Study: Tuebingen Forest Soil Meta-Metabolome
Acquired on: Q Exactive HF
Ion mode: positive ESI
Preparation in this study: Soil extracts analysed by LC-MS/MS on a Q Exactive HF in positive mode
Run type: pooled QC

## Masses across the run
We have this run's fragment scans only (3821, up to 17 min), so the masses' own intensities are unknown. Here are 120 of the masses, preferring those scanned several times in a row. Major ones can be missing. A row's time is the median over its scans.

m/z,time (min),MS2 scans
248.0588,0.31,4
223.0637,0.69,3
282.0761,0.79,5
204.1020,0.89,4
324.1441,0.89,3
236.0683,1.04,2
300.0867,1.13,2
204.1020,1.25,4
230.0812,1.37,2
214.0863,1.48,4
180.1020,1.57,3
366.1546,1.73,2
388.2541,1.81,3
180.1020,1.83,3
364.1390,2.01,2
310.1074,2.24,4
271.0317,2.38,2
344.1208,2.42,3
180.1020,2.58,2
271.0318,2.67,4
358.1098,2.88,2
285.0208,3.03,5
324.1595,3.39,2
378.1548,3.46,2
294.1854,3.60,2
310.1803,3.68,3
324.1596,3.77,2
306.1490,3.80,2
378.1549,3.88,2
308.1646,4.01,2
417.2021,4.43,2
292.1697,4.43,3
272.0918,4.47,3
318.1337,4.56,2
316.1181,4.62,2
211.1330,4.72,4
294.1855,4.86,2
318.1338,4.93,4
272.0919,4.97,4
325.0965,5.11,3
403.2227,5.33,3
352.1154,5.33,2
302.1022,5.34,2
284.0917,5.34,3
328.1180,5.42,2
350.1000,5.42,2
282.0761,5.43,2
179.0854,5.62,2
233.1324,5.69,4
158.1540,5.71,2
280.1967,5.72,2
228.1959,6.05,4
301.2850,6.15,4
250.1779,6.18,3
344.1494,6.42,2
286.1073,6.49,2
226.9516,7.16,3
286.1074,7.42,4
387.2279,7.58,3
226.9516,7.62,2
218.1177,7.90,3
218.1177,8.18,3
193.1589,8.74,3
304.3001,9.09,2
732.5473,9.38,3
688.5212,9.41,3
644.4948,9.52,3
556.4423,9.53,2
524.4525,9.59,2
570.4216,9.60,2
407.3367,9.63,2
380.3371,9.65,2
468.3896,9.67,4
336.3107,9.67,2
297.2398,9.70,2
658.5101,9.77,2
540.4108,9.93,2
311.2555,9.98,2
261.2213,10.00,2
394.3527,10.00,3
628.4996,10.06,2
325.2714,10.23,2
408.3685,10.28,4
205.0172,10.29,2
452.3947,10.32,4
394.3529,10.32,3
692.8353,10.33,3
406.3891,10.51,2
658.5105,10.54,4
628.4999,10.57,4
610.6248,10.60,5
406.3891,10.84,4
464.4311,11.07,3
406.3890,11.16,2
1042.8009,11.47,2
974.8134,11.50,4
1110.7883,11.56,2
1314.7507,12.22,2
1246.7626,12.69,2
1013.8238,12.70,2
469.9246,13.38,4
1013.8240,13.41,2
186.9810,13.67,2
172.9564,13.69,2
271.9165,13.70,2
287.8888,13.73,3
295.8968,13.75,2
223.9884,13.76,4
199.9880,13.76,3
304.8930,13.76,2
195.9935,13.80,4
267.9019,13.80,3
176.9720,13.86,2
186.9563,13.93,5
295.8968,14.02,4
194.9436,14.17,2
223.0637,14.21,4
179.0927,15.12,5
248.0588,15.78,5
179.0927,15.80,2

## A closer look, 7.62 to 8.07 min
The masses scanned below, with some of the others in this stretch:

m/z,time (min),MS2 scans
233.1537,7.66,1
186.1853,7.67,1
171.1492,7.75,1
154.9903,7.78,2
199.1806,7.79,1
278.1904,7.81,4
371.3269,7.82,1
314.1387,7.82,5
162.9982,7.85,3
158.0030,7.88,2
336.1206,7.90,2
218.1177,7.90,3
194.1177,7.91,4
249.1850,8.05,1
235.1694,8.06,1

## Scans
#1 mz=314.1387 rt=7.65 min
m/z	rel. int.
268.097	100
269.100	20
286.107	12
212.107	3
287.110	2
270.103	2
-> Likely Coumarin 314, CCOC(=O)c1cc2cc3c4c(c2oc1=O)CCCN4CCC3 (C18H19NO4, [M+H]+). Confidence 0.88. Class: Coumarins and derivatives.
Annotated peaks:
  286.107 C16H16NO4+ (C2H4 lost)
  268.097 C16H14NO3+ (C2H6O lost)
Possible structures for C18H19NO4 [M+H]+ (probability):
  Coumarin 314, CCOC(=O)c1cc2cc3c4c(c2oc1=O)CCCN4CCC3 (88%)
  other (12%)

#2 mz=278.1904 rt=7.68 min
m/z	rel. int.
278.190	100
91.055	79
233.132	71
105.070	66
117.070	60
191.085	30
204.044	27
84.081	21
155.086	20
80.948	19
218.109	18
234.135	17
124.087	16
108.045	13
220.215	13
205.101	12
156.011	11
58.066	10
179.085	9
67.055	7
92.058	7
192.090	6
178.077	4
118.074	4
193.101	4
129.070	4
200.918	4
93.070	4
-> Composition C20H24N+; not identified further. Confidence 1.00. Class: Dibenzocycloheptenes.
Annotated peaks:
  278.190 C20H24N+ precursor
  233.132 C18H17+ (C2H7N lost)
  218.109 C17H14+•
  205.101 C16H13+ (C4H11N lost)
  193.101 C15H13+ (C5H11N lost)
  191.085 C15H11+ (C5H13N lost)
  179.085 C14H11+ (C6H13N lost)
  155.086 C12H11+ (C8H13N lost)
  129.070 C10H9+ (C10H15N lost)
  117.070 C9H9+ (C11H15N lost)
  105.070 C8H9+ (C12H15N lost)
  93.070 C7H9+ (C13H15N lost)
  91.055 C7H7+ (C13H17N lost)
  84.081 C5H10N+ (C15H14 lost)
  67.055 C5H7+
  58.066 C3H8N+

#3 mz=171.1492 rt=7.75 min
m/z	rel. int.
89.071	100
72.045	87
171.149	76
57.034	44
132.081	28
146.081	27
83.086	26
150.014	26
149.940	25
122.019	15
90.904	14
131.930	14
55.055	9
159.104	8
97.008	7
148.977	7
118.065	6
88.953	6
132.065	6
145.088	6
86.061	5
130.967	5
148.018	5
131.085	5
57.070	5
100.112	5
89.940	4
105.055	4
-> C9H19N2O+; most likely C9H18N2O as [M+H]+. No structure assigned. Confidence 0.98.
Annotated peaks:
  171.149 C9H19N2O+ precursor
  100.112 C6H14N+ (C3H5NO lost)
  89.071 C3H9N2O+ (C6H10 lost)
  86.061 C4H8NO+ (C5H11N lost)
  83.086 C6H11+ (C3H8N2O lost)
  72.045 C3H6NO+ (C6H13N lost)
  57.070 C4H9+ (C5H10N2O lost)
  57.034 C3H5O+ (C6H14N2 lost)
  55.055 C4H7+ (C5H12N2O lost)

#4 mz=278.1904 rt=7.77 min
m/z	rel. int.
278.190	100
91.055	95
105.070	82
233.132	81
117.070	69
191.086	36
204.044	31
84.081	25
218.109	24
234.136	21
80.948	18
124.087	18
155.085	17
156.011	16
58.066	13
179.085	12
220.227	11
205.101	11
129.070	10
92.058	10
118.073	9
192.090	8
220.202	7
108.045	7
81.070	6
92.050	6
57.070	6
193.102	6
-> Composition C20H24N+; not identified further. Confidence 1.00. Class: Dibenzocycloheptenes.
Annotated peaks:
  278.190 C20H24N+ precursor
  233.132 C18H17+ (C2H7N lost)
  218.109 C17H14+•
  205.101 C16H13+ (C4H11N lost)
  193.102 C15H13+ (C5H11N lost)
  191.086 C15H11+ (C5H13N lost)
  179.085 C14H11+ (C6H13N lost)
  155.085 C12H11+ (C8H13N lost)
  129.070 C10H9+ (C10H15N lost)
  117.070 C9H9+ (C11H15N lost)
  105.070 C8H9+ (C12H15N lost)
  92.050 C6H6N+ (C14H18 lost)
  91.055 C7H7+ (C13H17N lost)
  84.081 C5H10N+ (C15H14 lost)
  81.070 C6H9+ (C14H15N lost)
  58.066 C3H8N+
  57.070 C4H9+

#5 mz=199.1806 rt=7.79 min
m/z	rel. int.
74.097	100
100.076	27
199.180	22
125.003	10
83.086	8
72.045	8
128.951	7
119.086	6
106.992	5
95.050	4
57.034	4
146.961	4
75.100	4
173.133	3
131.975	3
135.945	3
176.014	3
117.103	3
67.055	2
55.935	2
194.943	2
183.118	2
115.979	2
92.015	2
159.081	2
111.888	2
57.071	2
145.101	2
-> C11H23N2O+; most likely C11H22N2O as [M+H]+. No structure assigned. Confidence 0.97.
Annotated peaks:
  199.180 C11H23N2O+ precursor
  100.076 C5H10NO+ (C6H13N lost)
  95.050 C6H7O+
  83.086 C6H11+ (C5H12N2O lost)
  74.097 C4H12N+ (C7H11NO lost)
  72.045 C3H6NO+ (C8H17N lost)
  57.034 C3H5O+ (C8H18N2 lost)
Possible structures for C11H22N2O [M+H]+ (probability):
  3-cyclohexyl-1,1-diethylurea, CCN(CC)C(=O)NC1CCCCC1 (45%)
  other (55%)

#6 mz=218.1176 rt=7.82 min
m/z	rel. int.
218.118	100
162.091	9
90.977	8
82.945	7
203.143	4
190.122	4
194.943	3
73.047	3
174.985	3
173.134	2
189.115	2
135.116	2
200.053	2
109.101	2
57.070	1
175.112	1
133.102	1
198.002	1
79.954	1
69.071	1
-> Mass differences fit CO to 190.122, HNCO to 175.112. Small ions: 133.102 C10H13+, 109.101 C8H13+, 57.070 C4H9+.

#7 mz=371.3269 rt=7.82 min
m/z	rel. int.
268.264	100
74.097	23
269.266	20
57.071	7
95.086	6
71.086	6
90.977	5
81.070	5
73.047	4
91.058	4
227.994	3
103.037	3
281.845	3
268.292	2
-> Composition C21H43N2O3+; not identified further. Confidence 1.00.
Annotated peaks:
  268.264 C17H34NO+ (C4H9NO2 lost)
  95.086 C7H11+
  81.070 C6H9+
  74.097 C4H12N+
  71.086 C5H11+
  57.071 C4H9+

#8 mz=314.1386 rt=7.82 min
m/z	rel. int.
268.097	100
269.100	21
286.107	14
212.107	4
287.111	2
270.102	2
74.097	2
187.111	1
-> Composition C18H20NO4+; not identified further. Confidence 1.00. Class: Coumarins and derivatives.
Annotated peaks:
  286.107 C16H16NO4+ (C2H4 lost)
  268.097 C16H14NO3+ (C2H6O lost)

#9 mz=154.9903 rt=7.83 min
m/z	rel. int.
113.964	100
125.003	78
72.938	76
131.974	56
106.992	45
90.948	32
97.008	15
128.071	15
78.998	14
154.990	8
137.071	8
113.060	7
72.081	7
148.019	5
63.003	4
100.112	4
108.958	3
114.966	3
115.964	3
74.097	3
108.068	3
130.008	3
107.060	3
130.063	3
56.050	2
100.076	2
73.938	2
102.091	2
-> Reads as iron adduct ion (FeC4H7N2O+). Confidence 0.90.

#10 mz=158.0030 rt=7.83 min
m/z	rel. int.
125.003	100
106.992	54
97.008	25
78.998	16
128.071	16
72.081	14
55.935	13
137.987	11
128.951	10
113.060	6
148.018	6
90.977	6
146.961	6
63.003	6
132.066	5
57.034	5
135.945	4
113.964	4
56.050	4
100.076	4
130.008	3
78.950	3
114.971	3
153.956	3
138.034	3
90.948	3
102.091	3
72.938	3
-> No confident match or formula.

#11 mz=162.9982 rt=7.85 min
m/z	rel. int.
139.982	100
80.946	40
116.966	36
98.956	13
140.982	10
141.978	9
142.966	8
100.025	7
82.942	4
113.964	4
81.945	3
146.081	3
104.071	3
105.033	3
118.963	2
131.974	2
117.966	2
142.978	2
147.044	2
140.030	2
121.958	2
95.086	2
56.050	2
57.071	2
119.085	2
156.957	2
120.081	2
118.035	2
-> Reads as inorganic or metal-containing ion. Confidence 0.80.

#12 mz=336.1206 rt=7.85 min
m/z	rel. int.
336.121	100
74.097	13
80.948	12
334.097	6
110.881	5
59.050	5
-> Tentative composition C18H19NNaO4+.

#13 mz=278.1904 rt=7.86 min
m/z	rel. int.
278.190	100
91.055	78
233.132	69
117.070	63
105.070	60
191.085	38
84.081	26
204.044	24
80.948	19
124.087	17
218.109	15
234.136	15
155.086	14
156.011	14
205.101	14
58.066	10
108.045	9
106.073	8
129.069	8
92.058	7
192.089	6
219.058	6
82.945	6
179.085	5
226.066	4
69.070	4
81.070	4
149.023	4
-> Composition C20H24N+; not identified further. Confidence 1.00. Class: Dibenzocycloheptenes.
Annotated peaks:
  278.190 C20H24N+ precursor
  233.132 C18H17+ (C2H7N lost)
  218.109 C17H14+•
  205.101 C16H13+ (C4H11N lost)
  191.085 C15H11+ (C5H13N lost)
  179.085 C14H11+ (C6H13N lost)
  155.086 C12H11+ (C8H13N lost)
  129.069 C10H9+ (C10H15N lost)
  117.070 C9H9+ (C11H15N lost)
  105.070 C8H9+ (C12H15N lost)
  91.055 C7H7+ (C13H17N lost)
  84.081 C5H10N+ (C15H14 lost)
  81.070 C6H9+ (C14H15N lost)
  69.070 C5H9+
  58.066 C3H8N+

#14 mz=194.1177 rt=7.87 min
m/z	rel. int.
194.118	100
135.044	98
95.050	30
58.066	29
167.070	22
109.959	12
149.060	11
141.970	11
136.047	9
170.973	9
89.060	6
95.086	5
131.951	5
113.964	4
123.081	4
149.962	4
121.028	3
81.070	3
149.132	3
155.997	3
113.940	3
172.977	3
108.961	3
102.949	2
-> Composition C11H16NO2+; not identified further. Confidence 0.97.
Annotated peaks:
  194.118 C11H16NO2+ precursor
  149.060 C9H9O2+ (C2H7N lost)
  135.044 C8H7O2+ (C3H9N lost)
  123.081 C8H11O+ (C3H5NO lost)
  95.086 C7H11+ (C4H5NO2 lost)
  95.050 C6H7O+ (C5H9NO lost)
  58.066 C3H8N+ (C8H8O2 lost)

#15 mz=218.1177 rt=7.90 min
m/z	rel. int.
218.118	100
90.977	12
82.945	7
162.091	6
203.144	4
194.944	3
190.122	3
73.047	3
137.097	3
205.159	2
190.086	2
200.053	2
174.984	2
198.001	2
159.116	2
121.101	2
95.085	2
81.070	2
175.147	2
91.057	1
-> Tentative composition C13H16NO2+. The call may need more than this one scan.

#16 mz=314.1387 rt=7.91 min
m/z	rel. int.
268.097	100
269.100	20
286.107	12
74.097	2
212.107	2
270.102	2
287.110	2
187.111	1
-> [M+H]+ of C18H19NO4; probably Coumarin 314, CCOC(=O)c1cc2cc3c4c(c2oc1=O)CCCN4CCC3 or a near isomer. Confidence 0.82. Class: Coumarins and derivatives.
Annotated peaks:
  286.107 C16H16NO4+ (C2H4 lost)
  268.097 C16H14NO3+ (C2H6O lost)
Possible structures for C18H19NO4 [M+H]+ (probability):
  Coumarin 314, CCOC(=O)c1cc2cc3c4c(c2oc1=O)CCCN4CCC3 (46%)
  other (54%)

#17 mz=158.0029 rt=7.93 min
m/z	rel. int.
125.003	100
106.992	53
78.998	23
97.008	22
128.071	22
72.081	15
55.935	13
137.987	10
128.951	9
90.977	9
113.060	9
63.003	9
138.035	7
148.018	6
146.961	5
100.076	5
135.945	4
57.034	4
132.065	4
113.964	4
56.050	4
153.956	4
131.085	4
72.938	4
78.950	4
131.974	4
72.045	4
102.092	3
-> Unassigned.

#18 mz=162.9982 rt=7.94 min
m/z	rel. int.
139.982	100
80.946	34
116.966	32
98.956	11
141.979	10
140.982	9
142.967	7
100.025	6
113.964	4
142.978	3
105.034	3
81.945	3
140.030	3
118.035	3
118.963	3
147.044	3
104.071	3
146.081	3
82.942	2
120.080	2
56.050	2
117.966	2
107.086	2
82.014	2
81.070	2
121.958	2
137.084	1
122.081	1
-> Reads as inorganic or metal-containing ion. Confidence 0.80.

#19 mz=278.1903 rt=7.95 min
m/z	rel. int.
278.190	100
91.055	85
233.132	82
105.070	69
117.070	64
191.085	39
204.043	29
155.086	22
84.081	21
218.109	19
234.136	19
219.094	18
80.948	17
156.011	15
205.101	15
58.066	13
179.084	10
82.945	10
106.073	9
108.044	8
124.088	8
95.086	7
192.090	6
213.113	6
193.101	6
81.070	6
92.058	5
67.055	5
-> Composition C20H24N+; not identified further. Confidence 1.00. Class: Dibenzocycloheptenes.
Annotated peaks:
  278.190 C20H24N+ precursor
  233.132 C18H17+ (C2H7N lost)
  218.109 C17H14+•
  205.101 C16H13+ (C4H11N lost)
  193.101 C15H13+ (C5H11N lost)
  191.085 C15H11+ (C5H13N lost)
  155.086 C12H11+ (C8H13N lost)
  117.070 C9H9+ (C11H15N lost)
  105.070 C8H9+ (C12H15N lost)
  95.086 C7H11+ (C13H13N lost)
  91.055 C7H7+ (C13H17N lost)
  84.081 C5H10N+ (C15H14 lost)
  81.070 C6H9+ (C14H15N lost)
  67.055 C5H7+
  58.066 C3H8N+

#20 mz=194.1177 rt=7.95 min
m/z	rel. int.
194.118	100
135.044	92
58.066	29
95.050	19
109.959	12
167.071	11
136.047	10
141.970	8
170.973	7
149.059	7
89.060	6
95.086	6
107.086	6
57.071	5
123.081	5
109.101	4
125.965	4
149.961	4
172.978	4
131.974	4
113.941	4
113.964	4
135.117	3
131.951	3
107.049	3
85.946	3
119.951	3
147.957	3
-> C11H16NO2+; most likely C11H15NO2 as [M+H]+. No structure assigned. Confidence 0.83.
Annotated peaks:
  194.118 C11H16NO2+ precursor
  149.059 C9H9O2+ (C2H7N lost)
  135.044 C8H7O2+ (C3H9N lost)
  123.081 C8H11O+ (C3H5NO lost)
  109.101 C8H13+ (C3H3NO2 lost)
  107.086 C8H11+ (C3H5NO2 lost)
  95.086 C7H11+ (C4H5NO2 lost)
  95.050 C6H7O+ (C5H9NO lost)
  58.066 C3H8N+ (C8H8O2 lost)
  57.071 C4H9+ (C7H7NO2 lost)

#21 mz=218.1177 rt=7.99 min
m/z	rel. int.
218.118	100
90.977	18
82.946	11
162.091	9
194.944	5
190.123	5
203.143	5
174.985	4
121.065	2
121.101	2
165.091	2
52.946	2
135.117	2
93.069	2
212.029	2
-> Mass differences fit CO to 190.123. Small ions: 135.117 C10H15+, 121.101 C9H13+, 121.065 C8H9O+.

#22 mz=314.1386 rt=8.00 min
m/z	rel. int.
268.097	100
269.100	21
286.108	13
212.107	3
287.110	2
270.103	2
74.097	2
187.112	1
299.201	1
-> Likely Coumarin 314, CCOC(=O)c1cc2cc3c4c(c2oc1=O)CCCN4CCC3 (C18H19NO4, [M+H]+). Confidence 0.88. Class: Coumarins and derivatives.
Annotated peaks:
  286.108 C16H16NO4+ (C2H4 lost)
  268.097 C16H14NO3+ (C2H6O lost)
Possible structures for C18H19NO4 [M+H]+ (probability):
  Coumarin 314, CCOC(=O)c1cc2cc3c4c(c2oc1=O)CCCN4CCC3 (88%)
  other (12%)

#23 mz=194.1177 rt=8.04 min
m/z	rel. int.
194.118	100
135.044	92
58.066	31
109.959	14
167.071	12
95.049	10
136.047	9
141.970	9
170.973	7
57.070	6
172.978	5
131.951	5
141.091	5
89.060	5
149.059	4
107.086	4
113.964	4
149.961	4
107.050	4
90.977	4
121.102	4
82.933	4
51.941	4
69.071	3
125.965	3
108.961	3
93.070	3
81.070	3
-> C11H16NO2+; most likely C11H15NO2 as [M+H]+. No structure assigned. Confidence 0.83.
Annotated peaks:
  194.118 C11H16NO2+ precursor
  149.059 C9H9O2+ (C2H7N lost)
  141.091 C8H13O2+ (C3H3N lost)
  135.044 C8H7O2+ (C3H9N lost)
  121.102 C9H13+ (C2H3NO2 lost)
  107.086 C8H11+ (C3H5NO2 lost)
  107.050 C7H7O+ (C4H9NO lost)
  95.049 C6H7O+ (C5H9NO lost)
  58.066 C3H8N+ (C8H8O2 lost)
  57.070 C4H9+ (C7H7NO2 lost)

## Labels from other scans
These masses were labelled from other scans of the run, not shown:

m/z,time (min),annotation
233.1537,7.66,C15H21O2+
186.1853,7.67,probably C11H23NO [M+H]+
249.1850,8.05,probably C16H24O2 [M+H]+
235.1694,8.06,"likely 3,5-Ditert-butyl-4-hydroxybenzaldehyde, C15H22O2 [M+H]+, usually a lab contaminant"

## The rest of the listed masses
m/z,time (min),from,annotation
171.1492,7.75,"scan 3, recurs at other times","probably C9H18N2O [M+H]+ (perhaps background, or a peak's tail)"
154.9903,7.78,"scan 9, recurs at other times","probably an iron adduct ion (perhaps background, or a peak's tail)"
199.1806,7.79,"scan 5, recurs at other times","probably C11H22N2O [M+H]+ (perhaps background, or a peak's tail)"
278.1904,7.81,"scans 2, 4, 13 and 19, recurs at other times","C20H24N+ (perhaps background, or a peak's tail)"
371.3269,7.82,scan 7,C21H43N2O3+
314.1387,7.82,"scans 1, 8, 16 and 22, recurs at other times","likely Coumarin 314, C18H19NO4 [M+H]+, usually a lab contaminant (perhaps background, or a peak's tail)"
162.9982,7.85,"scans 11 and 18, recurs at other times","probably an inorganic or metal-containing ion (perhaps background, or a peak's tail)"
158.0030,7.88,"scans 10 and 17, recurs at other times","no label (perhaps background, or a peak's tail)"
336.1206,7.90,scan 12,tentatively C18H19NNaO4+
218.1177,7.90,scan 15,tentatively C13H16NO2+
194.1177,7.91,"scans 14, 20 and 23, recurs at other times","probably C11H15NO2 [M+H]+ (perhaps background, or a peak's tail)"